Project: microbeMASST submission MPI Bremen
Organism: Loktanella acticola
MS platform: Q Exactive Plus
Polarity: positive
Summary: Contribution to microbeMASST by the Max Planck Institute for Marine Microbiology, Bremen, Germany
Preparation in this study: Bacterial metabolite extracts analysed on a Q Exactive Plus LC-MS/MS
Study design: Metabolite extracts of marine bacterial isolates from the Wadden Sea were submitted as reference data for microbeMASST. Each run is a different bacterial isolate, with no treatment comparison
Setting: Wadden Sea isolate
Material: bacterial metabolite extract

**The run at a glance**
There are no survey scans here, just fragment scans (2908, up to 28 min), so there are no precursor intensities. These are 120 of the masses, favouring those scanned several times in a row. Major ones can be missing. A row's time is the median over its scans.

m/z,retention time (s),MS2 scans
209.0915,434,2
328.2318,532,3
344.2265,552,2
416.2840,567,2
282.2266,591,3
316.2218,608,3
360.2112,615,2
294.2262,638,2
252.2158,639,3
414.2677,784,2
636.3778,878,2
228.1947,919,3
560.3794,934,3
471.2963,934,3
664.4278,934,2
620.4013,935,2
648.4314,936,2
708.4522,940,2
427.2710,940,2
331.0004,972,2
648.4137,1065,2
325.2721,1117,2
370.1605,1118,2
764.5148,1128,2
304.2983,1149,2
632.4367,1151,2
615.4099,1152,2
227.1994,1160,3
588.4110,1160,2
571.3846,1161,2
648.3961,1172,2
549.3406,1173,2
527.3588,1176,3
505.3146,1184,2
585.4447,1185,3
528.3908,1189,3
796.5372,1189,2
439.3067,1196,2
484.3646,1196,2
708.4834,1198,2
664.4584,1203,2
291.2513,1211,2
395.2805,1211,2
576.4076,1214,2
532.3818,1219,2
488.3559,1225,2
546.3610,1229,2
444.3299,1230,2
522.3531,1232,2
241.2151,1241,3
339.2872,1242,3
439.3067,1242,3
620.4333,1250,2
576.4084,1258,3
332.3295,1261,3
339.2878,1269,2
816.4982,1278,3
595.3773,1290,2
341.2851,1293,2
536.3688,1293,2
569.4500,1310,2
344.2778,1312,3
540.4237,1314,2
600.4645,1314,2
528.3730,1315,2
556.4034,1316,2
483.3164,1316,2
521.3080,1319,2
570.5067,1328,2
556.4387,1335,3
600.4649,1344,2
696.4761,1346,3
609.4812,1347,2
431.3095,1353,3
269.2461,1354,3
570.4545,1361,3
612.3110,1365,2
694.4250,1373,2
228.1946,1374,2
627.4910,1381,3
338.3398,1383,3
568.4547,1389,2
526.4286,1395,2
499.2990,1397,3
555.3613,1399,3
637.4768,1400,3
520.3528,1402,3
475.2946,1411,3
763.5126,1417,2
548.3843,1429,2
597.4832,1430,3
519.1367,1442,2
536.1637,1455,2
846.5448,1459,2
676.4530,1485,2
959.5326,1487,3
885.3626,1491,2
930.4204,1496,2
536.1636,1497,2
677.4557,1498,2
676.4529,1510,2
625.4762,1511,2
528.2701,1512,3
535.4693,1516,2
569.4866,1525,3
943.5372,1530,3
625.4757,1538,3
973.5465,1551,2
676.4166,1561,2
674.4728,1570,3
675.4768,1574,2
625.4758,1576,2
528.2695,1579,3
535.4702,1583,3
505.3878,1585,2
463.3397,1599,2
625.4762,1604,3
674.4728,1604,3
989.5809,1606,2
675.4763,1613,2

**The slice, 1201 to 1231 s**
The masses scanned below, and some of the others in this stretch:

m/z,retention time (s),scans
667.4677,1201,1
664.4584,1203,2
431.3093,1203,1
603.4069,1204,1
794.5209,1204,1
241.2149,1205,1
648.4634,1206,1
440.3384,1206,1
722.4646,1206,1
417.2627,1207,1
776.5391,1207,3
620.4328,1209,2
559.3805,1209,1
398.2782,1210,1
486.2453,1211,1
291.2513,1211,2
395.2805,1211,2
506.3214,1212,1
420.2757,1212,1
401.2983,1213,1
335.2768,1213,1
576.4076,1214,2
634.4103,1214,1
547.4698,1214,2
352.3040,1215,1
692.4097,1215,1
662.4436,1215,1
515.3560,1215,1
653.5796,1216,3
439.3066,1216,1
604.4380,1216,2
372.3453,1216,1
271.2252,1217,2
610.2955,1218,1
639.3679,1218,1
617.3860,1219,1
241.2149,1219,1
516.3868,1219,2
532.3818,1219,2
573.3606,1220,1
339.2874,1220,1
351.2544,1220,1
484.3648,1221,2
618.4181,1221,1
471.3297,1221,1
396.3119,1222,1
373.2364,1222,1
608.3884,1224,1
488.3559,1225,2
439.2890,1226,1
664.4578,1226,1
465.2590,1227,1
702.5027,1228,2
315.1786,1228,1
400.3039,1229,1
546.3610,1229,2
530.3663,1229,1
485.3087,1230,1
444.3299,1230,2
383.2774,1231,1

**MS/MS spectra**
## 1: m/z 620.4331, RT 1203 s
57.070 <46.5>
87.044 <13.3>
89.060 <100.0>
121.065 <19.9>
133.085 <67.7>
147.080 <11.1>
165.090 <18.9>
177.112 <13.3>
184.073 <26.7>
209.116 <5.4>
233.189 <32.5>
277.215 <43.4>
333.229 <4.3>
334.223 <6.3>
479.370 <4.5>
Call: Ion C32H62NO10+, likely [M+NH4]+ of C32H58O10; structure open.
Peak formulas, by exact mass:
- 277.215: C18H29O2+
- 233.189: C16H25O+
- 177.112: C8H17O4+
- 165.090: C10H13O2+
- 147.080: C10H11O+
- 133.085: C6H13O3+
- 121.065: C8H9O+
- 89.060: C4H9O2+
- 87.044: C4H7O2+
- 57.070: C4H9+
Ranked candidates for C32H58O10 [M+NH4]+:
- Igepal CA, CC(C)(C)CC(C)(C)c1ccc(OCCOCCOCCOCCOCCOCCOCCOCCOCCO)cc1: 0.48
- CCCCCCCCc1ccc(OCCOCCOCCOCCOCCOCCOCCOCCOCCO)cc1: 0.10
- none of these: 0.42

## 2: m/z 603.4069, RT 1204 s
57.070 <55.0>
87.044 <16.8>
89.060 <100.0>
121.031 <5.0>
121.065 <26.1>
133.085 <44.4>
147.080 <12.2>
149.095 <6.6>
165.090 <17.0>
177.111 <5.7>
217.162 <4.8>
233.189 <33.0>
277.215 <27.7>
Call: Elutes with scan 1, and together they fit one molecule, C32H58O10, as [M+NH4]+ there and [M+H]+ here. Tentatively Igepal CA, CC(C)(C)CC(C)(C)c1ccc(OCCOCCOCCOCCOCCOCCOCCOCCOCCO)cc1 (C32H58O10, [M+H]+).
Peak formulas, by exact mass:
- 233.189: C16H25O+
- 177.111: C8H17O4+
- 165.090: C10H13O2+
- 149.095: C10H13O+
- 147.080: C10H11O+
- 133.085: C6H13O3+
- 121.065: C8H9O+
- 89.060: C4H9O2+
- 87.044: C4H7O2+
- 57.070: C4H9+
Ranked candidates for C32H58O10 [M+H]+:
- Igepal CA, CC(C)(C)CC(C)(C)c1ccc(OCCOCCOCCOCCOCCOCCOCCOCCOCCO)cc1: 0.57
- none of these: 0.43

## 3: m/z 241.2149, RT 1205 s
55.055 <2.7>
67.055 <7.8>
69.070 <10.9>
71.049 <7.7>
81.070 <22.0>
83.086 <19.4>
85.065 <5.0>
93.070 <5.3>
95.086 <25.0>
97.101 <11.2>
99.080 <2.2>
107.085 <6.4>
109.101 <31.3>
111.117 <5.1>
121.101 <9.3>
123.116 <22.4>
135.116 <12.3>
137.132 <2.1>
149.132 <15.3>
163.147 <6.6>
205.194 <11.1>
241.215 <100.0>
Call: Ion C15H29O2+, likely [M+H]+ of C15H28O2; structure open.
Peak formulas, by exact mass:
- 241.215: C15H29O2+ precursor
- 205.194: C15H25+ loss of 2 H2O
- 163.147: C12H19+
- 137.132: C10H17+
- 123.116: C9H15+
- 121.101: C9H13+
- 111.117: C8H15+
- 109.101: C8H13+
- 107.085: C8H11+
- 99.080: C6H11O+
- 97.101: C7H13+
- 95.086: C7H11+
- 93.070: C7H9+
- 85.065: C5H9O+
- 83.086: C6H11+
- 81.070: C6H9+
- 71.049: C4H7O+
- 69.070: C5H9+
- 67.055: C5H7+
- 55.055: C4H7+

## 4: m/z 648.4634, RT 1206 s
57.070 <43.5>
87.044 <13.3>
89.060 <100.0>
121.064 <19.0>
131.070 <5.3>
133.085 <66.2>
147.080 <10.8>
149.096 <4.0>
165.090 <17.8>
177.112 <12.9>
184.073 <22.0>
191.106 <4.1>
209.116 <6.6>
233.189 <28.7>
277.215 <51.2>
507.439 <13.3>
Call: Composition C34H66NO10+; not identified further. Likely class: Benzene and substituted derivatives.
Peak formulas, by exact mass:
- 507.439: C32H59O4+
- 277.215: C18H29O2+
- 233.189: C16H25O+
- 209.116: C12H17O3+
- 191.106: C12H15O2+
- 165.090: C10H13O2+
- 149.096: C10H13O+
- 147.080: C10H11O+
- 131.070: C6H11O3+
- 121.064: C8H9O+
- 87.044: C4H7O2+
- 57.070: C4H9+

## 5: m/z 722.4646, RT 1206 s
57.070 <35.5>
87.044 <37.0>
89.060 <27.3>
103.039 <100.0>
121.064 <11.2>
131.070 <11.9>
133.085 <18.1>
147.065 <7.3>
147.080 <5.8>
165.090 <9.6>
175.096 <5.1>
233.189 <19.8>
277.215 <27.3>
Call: Ion C36H68NO13+, likely [M+NH4]+ of C36H64O13; structure open.
Peak formulas, by exact mass:
- 277.215: C18H29O2+
- 233.189: C16H25O+
- 175.096: C8H15O4+
- 165.090: C10H13O2+
- 147.080: C10H11O+
- 147.065: C6H11O4+
- 133.085: C6H13O3+
- 131.070: C6H11O3+
- 121.064: C8H9O+
- 103.039: C4H7O3+
- 89.060: C4H9O2+
- 87.044: C4H7O2+
- 57.070: C4H9+
Ranked candidates for C36H64O13 [M+NH4]+:
- CC(C)(C)CC(C)(C)c1ccc(OCCOCCOCCOCCOCCOCCOCCOCCOCCOCCOCC(=O)O)cc1: 0.49
- CCCCCCCCc1ccc(OCCOCCOCCOCCOCCOCCOCCOCCOCCOCCOCC(=O)O)cc1: 0.27
- none of these: 0.24

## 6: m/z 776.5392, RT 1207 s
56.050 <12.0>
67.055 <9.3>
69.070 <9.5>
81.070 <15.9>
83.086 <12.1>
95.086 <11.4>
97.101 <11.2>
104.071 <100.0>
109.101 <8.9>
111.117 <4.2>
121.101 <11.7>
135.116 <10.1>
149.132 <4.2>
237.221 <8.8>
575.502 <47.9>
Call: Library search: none. Formula: undetermined. Fragments with one fitting formula: 135.116 C10H15+, 121.101 C9H13+, 109.101 C8H13+, 104.071 C4H10NO2+, 97.101 C7H13+, 95.086 C7H11+, 83.086 C6H11+, 81.070 C6H9+, 69.070 C5H9+, 67.055 C5H7+, 56.050 C3H6N+.

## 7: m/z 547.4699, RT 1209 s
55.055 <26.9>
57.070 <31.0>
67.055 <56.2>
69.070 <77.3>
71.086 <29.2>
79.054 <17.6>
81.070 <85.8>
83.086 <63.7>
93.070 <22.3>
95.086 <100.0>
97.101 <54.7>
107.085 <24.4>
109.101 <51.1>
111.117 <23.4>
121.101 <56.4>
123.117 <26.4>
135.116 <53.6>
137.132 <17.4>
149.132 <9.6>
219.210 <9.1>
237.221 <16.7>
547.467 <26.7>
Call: Composition C35H63O4+; not identified further.
Peak formulas, by exact mass:
- 547.467: C35H63O4+ precursor
- 237.221: C16H29O+
- 219.210: C16H27+
- 149.132: C11H17+
- 137.132: C10H17+
- 135.116: C10H15+
- 123.117: C9H15+
- 121.101: C9H13+
- 111.117: C8H15+
- 109.101: C8H13+
- 107.085: C8H11+
- 97.101: C7H13+
- 95.086: C7H11+
- 93.070: C7H9+
- 83.086: C6H11+
- 81.070: C6H9+
- 79.054: C6H7+
- 71.086: C5H11+
- 69.070: C5H9+
- 67.055: C5H7+
- 57.070: C4H9+
- 55.055: C4H7+

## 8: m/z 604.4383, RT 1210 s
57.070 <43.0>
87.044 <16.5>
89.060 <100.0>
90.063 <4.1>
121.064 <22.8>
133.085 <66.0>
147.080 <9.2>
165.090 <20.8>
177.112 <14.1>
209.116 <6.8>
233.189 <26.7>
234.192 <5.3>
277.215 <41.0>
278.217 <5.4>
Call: Ion C32H62NO9+, likely [M+NH4]+ of C32H58O9; structure open.
Peak formulas, by exact mass:
- 277.215: C18H29O2+
- 233.189: C16H25O+
- 209.116: C12H17O3+
- 165.090: C10H13O2+
- 147.080: C10H11O+
- 121.064: C8H9O+
- 87.044: C4H7O2+
- 57.070: C4H9+
Ranked candidates for C32H58O9 [M+NH4]+:
- CCOCCOCCOCCOCCOCCOCCOCCOCCOc1ccc(C(C)(C)CC(C)(C)C)cc1 (in silico): 0.18
- none of these: 0.82

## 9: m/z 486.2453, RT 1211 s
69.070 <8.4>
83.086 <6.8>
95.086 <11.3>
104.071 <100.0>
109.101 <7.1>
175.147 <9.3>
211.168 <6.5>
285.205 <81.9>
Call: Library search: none. Formula candidates: C27H36NO7+ 0.30. Fragments with one fitting formula: 109.101 C8H13+, 104.071 C4H10NO2+, 95.086 C7H11+, 83.086 C6H11+, 69.070 C5H9+.

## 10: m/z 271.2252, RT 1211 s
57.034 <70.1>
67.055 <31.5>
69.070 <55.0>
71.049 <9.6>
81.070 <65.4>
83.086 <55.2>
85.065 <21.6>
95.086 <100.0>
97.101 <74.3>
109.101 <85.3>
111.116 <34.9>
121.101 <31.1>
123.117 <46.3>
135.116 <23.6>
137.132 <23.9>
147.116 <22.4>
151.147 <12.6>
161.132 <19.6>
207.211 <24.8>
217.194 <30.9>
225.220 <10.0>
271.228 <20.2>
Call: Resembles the [M+H]+ spectrum of FA 18:2;O (m/z 297.2424); the precursor differs by -C2H2. That gives C16H30O3 ([M+H]+). Suggests C2H2 fewer. The formula is firmer than the structure.
Peak formulas, by exact mass:
- 271.228: C16H31O3+ precursor
- 147.116: C11H15+
- 137.132: C10H17+
- 135.116: C10H15+
- 123.117: C9H15+
- 121.101: C9H13+
- 111.116: C8H15+
- 109.101: C8H13+
- 97.101: C7H13+
- 95.086: C7H11+
- 85.065: C5H9O+
- 83.086: C6H11+
- 81.070: C6H9+
- 71.049: C4H7O+
- 69.070: C5H9+
- 67.055: C5H7+
- 57.034: C3H5O+

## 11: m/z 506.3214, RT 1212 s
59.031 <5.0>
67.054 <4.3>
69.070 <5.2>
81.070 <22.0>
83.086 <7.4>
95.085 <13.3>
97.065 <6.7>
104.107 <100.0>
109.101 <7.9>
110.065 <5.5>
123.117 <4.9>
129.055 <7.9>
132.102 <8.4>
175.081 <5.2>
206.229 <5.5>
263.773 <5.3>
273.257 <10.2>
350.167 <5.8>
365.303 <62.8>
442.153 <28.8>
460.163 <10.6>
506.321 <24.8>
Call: [M+H]+ of LPE 20:2, C25H48NO7P (rule-based lipid annotation). Double-bond position and branching are not determined.
Peak formulas, by exact mass:
- 506.321: C25H49NO7P+ precursor
- 273.257: C20H33+
- 132.102: C6H14NO2+
- 129.055: C6H9O3+
- 123.117: C9H15+
- 109.101: C8H13+
- 97.065: C6H9O+
- 95.085: C7H11+
- 83.086: C6H11+
- 81.070: C6H9+
- 69.070: C5H9+
- 67.054: C5H7+

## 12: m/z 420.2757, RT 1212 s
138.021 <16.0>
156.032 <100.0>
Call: Ion C21H42NO5S+, likely [M+H]+ of C21H41NO5S; structure open.
Peak formulas, by exact mass:
- 156.032: C3H10NO4S+
- 138.021: C3H8NO3S+
Ranked candidates for C21H41NO5S [M+H]+:
- CCCCCCCCC=CCCCCCCCC(=O)NCC(O)CS(=O)(=O)O (in silico): 0.14
- none of these: 0.86

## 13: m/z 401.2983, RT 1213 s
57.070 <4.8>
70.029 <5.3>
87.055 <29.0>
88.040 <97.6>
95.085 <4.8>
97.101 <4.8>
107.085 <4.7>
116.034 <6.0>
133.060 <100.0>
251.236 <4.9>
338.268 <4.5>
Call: Ion C21H41N2O5+, likely [M+H]+ of C21H40N2O5; structure open. Likely class: Carboxylic acids and derivatives.
Peak formulas, by exact mass:
- 338.268: C20H36NO3+ loss of CH5NO2
- 251.236: C17H31O+
- 133.060: C4H9N2O3+
- 116.034: C4H6NO3+
- 107.085: C8H11+
- 97.101: C7H13+
- 95.085: C7H11+
- 88.040: C3H6NO2+
- 87.055: C3H7N2O+
- 70.029: C3H4NO+
- 57.070: C4H9+
Ranked candidates for C21H40N2O5 [M+H]+:
- CCCCCCCCCCCCCCC(O)CC(=O)NC(CC(N)=O)C(=O)O (in silico): 0.19
- none of these: 0.81

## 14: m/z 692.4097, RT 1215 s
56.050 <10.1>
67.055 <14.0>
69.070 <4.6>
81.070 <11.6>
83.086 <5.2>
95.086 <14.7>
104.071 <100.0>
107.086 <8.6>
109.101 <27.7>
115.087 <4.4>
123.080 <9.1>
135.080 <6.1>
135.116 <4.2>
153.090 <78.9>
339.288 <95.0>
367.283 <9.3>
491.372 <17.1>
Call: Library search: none. Formula candidates: C34H63NO11P+ 0.43. Fragments with one fitting formula: 135.080 C9H11O+, 123.080 C8H11O+, 109.101 C8H13+, 107.086 C8H11+, 104.071 C4H10NO2+, 95.086 C7H11+, 83.086 C6H11+, 81.070 C6H9+, 67.055 C5H7+.

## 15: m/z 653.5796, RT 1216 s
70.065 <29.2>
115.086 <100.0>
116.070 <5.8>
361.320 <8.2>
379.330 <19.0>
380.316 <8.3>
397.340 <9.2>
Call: Ion C39H77N2O5+, likely [M+H]+ of C39H76N2O5; structure open.
Peak formulas, by exact mass:
- 397.340: C23H45N2O3+
- 380.316: C23H42NO3+
- 116.070: C5H10NO2+
- 115.086: C5H11N2O+
- 70.065: C4H8N+
Ranked candidates for C39H76N2O5 [M+H]+:
- CCCCCCCCCCCCCCCC(=O)OC(CCCCCCCCCCCCCCC)CC(=O)NC(CCCN)C(=O)O: 0.45
- none of these: 0.55

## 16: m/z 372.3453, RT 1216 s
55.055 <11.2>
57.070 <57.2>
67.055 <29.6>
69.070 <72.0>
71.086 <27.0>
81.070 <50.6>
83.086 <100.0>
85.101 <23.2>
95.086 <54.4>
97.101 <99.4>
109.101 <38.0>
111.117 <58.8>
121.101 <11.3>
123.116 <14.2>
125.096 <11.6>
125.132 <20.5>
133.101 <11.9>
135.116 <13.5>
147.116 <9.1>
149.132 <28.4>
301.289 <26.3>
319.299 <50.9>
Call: Composition C22H46NO3+; not identified further.
Peak formulas, by exact mass:
- 319.299: C22H39O+ loss of 2 H2O + NH3
- 301.289: C22H37+
- 149.132: C11H17+
- 147.116: C11H15+
- 135.116: C10H15+
- 133.101: C10H13+
- 125.132: C9H17+
- 125.096: C8H13O+
- 123.116: C9H15+
- 121.101: C9H13+
- 111.117: C8H15+
- 109.101: C8H13+
- 97.101: C7H13+
- 95.086: C7H11+
- 85.101: C6H13+
- 83.086: C6H11+
- 81.070: C6H9+
- 71.086: C5H11+
- 69.070: C5H9+
- 67.055: C5H7+
- 57.070: C4H9+
- 55.055: C4H7+

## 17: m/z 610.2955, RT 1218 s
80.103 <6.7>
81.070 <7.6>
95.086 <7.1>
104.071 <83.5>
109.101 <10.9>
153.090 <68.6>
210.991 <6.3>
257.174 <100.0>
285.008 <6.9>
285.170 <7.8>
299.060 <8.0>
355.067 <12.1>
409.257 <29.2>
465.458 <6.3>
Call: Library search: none. Formula candidates: C27H49NO12P+ 0.41; C32H45NNaO9+ 0.26. Fragments with one fitting formula: 109.101 C8H13+, 104.071 C4H10NO2+, 95.086 C7H11+, 81.070 C6H9+.

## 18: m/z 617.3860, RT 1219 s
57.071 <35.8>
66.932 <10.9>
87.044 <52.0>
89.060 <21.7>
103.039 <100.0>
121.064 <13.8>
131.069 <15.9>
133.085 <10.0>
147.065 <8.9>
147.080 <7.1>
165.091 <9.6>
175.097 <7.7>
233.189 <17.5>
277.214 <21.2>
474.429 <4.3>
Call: Ion C32H57O11+, likely [M+H]+ of C32H56O11; structure open.
Peak formulas, by exact mass:
- 233.189: C16H25O+
- 175.097: C8H15O4+
- 165.091: C10H13O2+
- 147.080: C10H11O+
- 147.065: C6H11O4+
- 133.085: C6H13O3+
- 131.069: C6H11O3+
- 121.064: C8H9O+
- 103.039: C4H7O3+
- 89.060: C4H9O2+
- 87.044: C4H7O2+
- 57.071: C4H9+
Ranked candidates for C32H56O11 [M+H]+:
- CCCCCCCCc1ccccc1OCCOCCOCCOCCOCCOCCOCCOCCOCC(=O)O: 0.17
- CC(C)(C)CC(C)(C)c1ccc(OCCOCCOCCOCCOCCOCCOCCOCCOCC(=O)O)cc1 (in silico): 0.15
- CCCCCCCCc1ccc(OCCOCCOCCOCCOCCOCCOCCOCCOCC(=O)O)cc1: 0.10
- none of these: 0.58

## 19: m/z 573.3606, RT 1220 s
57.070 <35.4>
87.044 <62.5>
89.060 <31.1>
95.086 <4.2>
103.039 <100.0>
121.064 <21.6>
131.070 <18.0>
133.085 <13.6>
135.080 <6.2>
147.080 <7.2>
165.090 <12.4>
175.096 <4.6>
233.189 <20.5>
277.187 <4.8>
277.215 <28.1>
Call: Composition C30H53O10+; not identified further.
Peak formulas, by exact mass:
- 277.215: C18H29O2+
- 233.189: C16H25O+
- 175.096: C8H15O4+
- 165.090: C10H13O2+
- 147.080: C10H11O+
- 135.080: C9H11O+
- 133.085: C6H13O3+
- 131.070: C6H11O3+
- 121.064: C8H9O+
- 103.039: C4H7O3+
- 95.086: C7H11+
- 89.060: C4H9O2+
- 87.044: C4H7O2+
- 57.070: C4H9+

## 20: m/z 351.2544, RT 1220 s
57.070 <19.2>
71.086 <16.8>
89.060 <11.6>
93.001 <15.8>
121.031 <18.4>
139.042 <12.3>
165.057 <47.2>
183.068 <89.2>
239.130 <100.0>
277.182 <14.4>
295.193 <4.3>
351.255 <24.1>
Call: Level 4: C18H39O4S+.
Peak formulas, by exact mass:
- 351.255: C18H39O4S+ precursor
- 295.193: C14H31O4S+ loss of C4H8
- 277.182: C14H29O3S+ loss of C4H10O
- 239.130: C10H23O4S+
- 183.068: C6H15O4S+
- 165.057: C6H13O3S+
- 139.042: C4H11O3S+
- 121.031: C4H9O2S+
- 93.001: C2H5O2S+
- 71.086: C5H11+
- 57.070: C4H9+

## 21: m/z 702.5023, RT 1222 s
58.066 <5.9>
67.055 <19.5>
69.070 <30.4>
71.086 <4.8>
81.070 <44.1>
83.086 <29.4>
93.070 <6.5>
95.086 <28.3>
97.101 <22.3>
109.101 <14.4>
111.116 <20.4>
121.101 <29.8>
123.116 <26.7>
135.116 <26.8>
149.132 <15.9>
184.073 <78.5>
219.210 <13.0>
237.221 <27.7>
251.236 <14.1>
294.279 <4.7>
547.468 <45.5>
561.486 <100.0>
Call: Composition C38H73NO8P+; not identified further.
Peak formulas, by exact mass:
- 561.486: C36H65O4+
- 294.279: C19H36NO+
- 251.236: C17H31O+
- 237.221: C16H29O+
- 219.210: C16H27+
- 184.073: C5H15NO4P+
- 149.132: C11H17+
- 135.116: C10H15+
- 123.116: C9H15+
- 121.101: C9H13+
- 111.116: C8H15+
- 109.101: C8H13+
- 97.101: C7H13+
- 95.086: C7H11+
- 93.070: C7H9+
- 83.086: C6H11+
- 81.070: C6H9+
- 71.086: C5H11+
- 69.070: C5H9+
- 67.055: C5H7+
- 58.066: C3H8N+

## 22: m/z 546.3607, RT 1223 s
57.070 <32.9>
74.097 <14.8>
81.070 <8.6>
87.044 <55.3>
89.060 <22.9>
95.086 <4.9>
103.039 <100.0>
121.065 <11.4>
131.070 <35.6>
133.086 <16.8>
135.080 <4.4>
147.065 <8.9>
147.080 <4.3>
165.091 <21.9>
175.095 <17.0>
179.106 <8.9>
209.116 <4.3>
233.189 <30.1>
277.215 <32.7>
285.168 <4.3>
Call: Ion C28H52NO9+, likely [M+NH4]+ of C28H48O9; structure open.
Peak formulas, by exact mass:
- 277.215: C18H29O2+
- 233.189: C16H25O+
- 209.116: C12H17O3+
- 179.106: C11H15O2+
- 175.095: C8H15O4+
- 165.091: C10H13O2+
- 147.080: C10H11O+
- 147.065: C6H11O4+
- 135.080: C9H11O+
- 133.086: C6H13O3+
- 131.070: C6H11O3+
- 121.065: C8H9O+
- 103.039: C4H7O3+
- 95.086: C7H11+
- 89.060: C4H9O2+
- 87.044: C4H7O2+
- 81.070: C6H9+
- 57.070: C4H9+
Ranked candidates for C28H48O9 [M+NH4]+:
- CC(C)(C)CC(C)(C)c1ccc(OCCOCCOCCOCCOCCOCCOCC(=O)O)cc1 (in silico): 0.22
- CCCCCCCCc1ccc(OCCOCCOCCOCCOCCOCCOCC(=O)O)cc1: 0.06
- none of these: 0.72

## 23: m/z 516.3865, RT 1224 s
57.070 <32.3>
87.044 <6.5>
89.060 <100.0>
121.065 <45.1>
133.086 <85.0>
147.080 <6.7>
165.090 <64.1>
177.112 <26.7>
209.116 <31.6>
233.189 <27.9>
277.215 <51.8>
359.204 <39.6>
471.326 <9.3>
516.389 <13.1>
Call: Ion C28H54NO7+, likely [M+NH4]+ of C28H50O7; structure open.
Peak formulas, by exact mass:
- 516.389: C28H54NO7+ precursor
- 359.204: C18H31O7+
- 277.215: C18H29O2+
- 233.189: C16H25O+
- 209.116: C12H17O3+
- 165.090: C10H13O2+
- 147.080: C10H11O+
- 121.065: C8H9O+
- 87.044: C4H7O2+
- 57.070: C4H9+

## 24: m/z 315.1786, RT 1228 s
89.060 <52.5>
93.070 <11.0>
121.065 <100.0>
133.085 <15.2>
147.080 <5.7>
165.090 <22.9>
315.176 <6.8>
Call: Composition C16H27O6+; not identified further. Possibly formed in the source.
Peak formulas, by exact mass:
- 315.176: C16H27O6+ precursor
- 165.090: C10H13O2+
- 147.080: C10H11O+
- 133.085: C6H13O3+
- 121.065: C8H9O+
- 93.070: C7H9+
- 89.060: C4H9O2+

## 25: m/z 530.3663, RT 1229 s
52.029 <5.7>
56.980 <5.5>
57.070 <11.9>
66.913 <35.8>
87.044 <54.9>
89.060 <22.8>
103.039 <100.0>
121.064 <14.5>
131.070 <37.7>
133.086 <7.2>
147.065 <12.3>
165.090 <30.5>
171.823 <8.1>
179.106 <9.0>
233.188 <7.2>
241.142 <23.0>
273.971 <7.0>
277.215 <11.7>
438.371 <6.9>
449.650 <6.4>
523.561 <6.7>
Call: Composition C28H52NO8+; not identified further.
Peak formulas, by exact mass:
- 277.215: C18H29O2+
- 179.106: C11H15O2+
- 165.090: C10H13O2+
- 147.065: C6H11O4+
- 131.070: C6H11O3+
- 121.064: C8H9O+
- 103.039: C4H7O3+
- 87.044: C4H7O2+
- 57.070: C4H9+

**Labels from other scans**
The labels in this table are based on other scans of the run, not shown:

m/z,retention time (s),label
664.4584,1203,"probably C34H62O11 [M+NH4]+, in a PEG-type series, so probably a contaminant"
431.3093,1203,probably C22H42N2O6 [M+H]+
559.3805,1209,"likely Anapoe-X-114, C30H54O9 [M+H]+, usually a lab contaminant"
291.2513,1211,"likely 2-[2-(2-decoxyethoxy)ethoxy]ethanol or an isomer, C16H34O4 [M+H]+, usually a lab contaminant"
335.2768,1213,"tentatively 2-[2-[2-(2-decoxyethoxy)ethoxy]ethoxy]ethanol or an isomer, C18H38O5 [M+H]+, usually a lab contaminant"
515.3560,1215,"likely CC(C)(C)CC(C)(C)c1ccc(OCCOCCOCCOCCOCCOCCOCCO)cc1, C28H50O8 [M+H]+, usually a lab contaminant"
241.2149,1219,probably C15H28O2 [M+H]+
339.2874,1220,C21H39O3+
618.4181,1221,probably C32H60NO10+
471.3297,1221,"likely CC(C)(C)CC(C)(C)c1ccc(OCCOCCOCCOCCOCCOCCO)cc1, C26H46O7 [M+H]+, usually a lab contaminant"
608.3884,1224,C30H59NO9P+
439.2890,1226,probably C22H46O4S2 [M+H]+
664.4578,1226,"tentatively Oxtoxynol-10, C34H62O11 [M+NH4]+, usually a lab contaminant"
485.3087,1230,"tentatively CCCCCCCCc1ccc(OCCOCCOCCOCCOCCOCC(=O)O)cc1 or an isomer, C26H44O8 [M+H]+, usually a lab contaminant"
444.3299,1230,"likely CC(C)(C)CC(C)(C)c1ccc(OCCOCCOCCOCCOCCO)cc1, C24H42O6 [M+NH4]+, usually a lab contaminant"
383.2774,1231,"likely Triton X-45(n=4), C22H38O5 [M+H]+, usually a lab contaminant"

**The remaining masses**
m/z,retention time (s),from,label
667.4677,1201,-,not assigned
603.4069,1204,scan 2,"tentatively Igepal CA, C32H58O10 [M+H]+, usually a lab contaminant"
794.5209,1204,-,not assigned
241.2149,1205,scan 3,probably C15H28O2 [M+H]+
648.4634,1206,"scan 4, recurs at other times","C34H66NO10+ (perhaps background, or a peak's tail)"
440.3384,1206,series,"likely a PEG-type polymer or detergent, one of a series 44.026 Da apart in neutral mass"
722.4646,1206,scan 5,probably C36H64O13 [M+NH4]+
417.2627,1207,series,"likely a PEG-type polymer or detergent, one of a series 44.026 Da apart in neutral mass"
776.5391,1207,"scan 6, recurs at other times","not assigned (perhaps background, or a peak's tail)"
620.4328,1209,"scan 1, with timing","probably [M+NH4]+ of the molecule that gives 603.4069 (tentatively Igepal CA), usually a lab contaminant"
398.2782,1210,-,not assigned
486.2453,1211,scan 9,not assigned
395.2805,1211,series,"likely a PEG-type polymer or detergent, one of a series 44.026 Da apart in neutral mass"
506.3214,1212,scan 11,"LPE 20:2, C25H48NO7P [M+H]+"
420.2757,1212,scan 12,probably C21H41NO5S [M+H]+
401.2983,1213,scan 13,probably C21H40N2O5 [M+H]+
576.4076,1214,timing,"probably [M+NH4]+ of the molecule that gives 559.3805 (likely Anapoe-X-114), usually a lab contaminant"
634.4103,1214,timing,probably [M+NH4]+ of the molecule that gives 617.3860 (C32H56O11)
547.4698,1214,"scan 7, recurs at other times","C35H63O4+ (perhaps background, or a peak's tail)"
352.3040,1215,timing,"probably [M+NH4]+ of the molecule that gives 335.2768 (C18H38O5), usually a lab contaminant"
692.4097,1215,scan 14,not assigned
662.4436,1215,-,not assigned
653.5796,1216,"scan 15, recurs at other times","probably C39H76N2O5 [M+H]+ (perhaps background, or a peak's tail)"
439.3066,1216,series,"likely a PEG-type polymer or detergent, one of a series 44.026 Da apart in neutral mass"
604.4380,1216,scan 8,"probably C32H58O9 [M+NH4]+, in a PEG-type series, so probably a contaminant"
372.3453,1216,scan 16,C22H46NO3+
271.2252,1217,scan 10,probably C16H30O3 [M+H]+
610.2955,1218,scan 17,not assigned
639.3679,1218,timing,probably [M+Na]+ of the molecule that gives 617.3860 (C32H56O11)
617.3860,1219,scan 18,probably C32H56O11 [M+H]+
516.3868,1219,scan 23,"probably C28H50O7 [M+NH4]+, in a PEG-type series, so probably a contaminant"
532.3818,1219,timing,"probably [M+NH4]+ of the molecule that gives 515.3560 (C28H50O8), usually a lab contaminant"
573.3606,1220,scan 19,C30H53O10+
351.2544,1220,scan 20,"C18H39O4S+, in a PEG-type series, so probably a contaminant"
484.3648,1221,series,"likely a PEG-type polymer or detergent, one of a series 44.026 Da apart in neutral mass"
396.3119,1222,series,"likely a PEG-type polymer or detergent, one of a series 44.026 Da apart in neutral mass"
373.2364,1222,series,"likely a PEG-type polymer or detergent, one of a series 44.026 Da apart in neutral mass"
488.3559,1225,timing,"probably [M+NH4]+ of the molecule that gives 471.3297 (C26H46O7), usually a lab contaminant"
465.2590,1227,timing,"probably [M+K]+ of the molecule that gives 444.3299 (likely CC(C)(C)CC(C)(C)c1ccc(OCCOCCOCCOCCOCCO)cc1), usually a lab contaminant"
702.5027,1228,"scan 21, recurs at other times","C38H73NO8P+ (perhaps background, or a peak's tail)"
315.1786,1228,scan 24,C16H27O6+
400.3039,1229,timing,"probably [M+NH4]+ of the molecule that gives 383.2774 (likely Triton X-45(n=4)), usually a lab contaminant"
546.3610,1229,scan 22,"probably C28H48O9 [M+NH4]+, in a PEG-type series, so probably a contaminant"
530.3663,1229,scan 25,C28H52NO8+

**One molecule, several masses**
- At 1204 s, 2 masses probably come from one molecule, tentatively Igepal CA (C32H58O10), usually a lab contaminant: 603.4069 [M+H]+ and 620.4328 [M+NH4]+.
- At 1209 s, 2 masses probably come from one molecule, likely Anapoe-X-114 (C30H54O9), usually a lab contaminant: 559.3805 [M+H]+ and 576.4076 [M+NH4]+.
- At 1213 s, 2 masses probably come from one molecule, tentatively 2-[2-[2-(2-decoxyethoxy)ethoxy]ethoxy]ethanol or an isomer (C18H38O5), usually a lab contaminant: 335.2768 [M+H]+ and 352.3040 [M+NH4]+.
- At 1215 s, 2 masses probably come from one molecule, likely CC(C)(C)CC(C)(C)c1ccc(OCCOCCOCCOCCOCCOCCOCCO)cc1 (C28H50O8), usually a lab contaminant: 515.3560 [M+H]+ and 532.3818 [M+NH4]+.
- At 1219 s, 3 masses probably come from one molecule, C32H56O11: 617.3860 [M+H]+, 639.3679 [M+Na]+ and 634.4103 [M+NH4]+.
- At 1221 s, 2 masses probably come from one molecule, likely CC(C)(C)CC(C)(C)c1ccc(OCCOCCOCCOCCOCCOCCO)cc1 (C26H46O7), usually a lab contaminant: 471.3297 [M+H]+ and 488.3559 [M+NH4]+.
- At 1230 s, 2 masses probably come from one molecule, likely CC(C)(C)CC(C)(C)c1ccc(OCCOCCOCCOCCOCCO)cc1 (C24H42O6), usually a lab contaminant: 444.3299 [M+NH4]+ and 465.2590 [M+K]+.
- At 1231 s, 2 masses probably come from one molecule, likely Triton X-45(n=4) (C22H38O5), usually a lab contaminant: 383.2774 [M+H]+ and 400.3039 [M+NH4]+.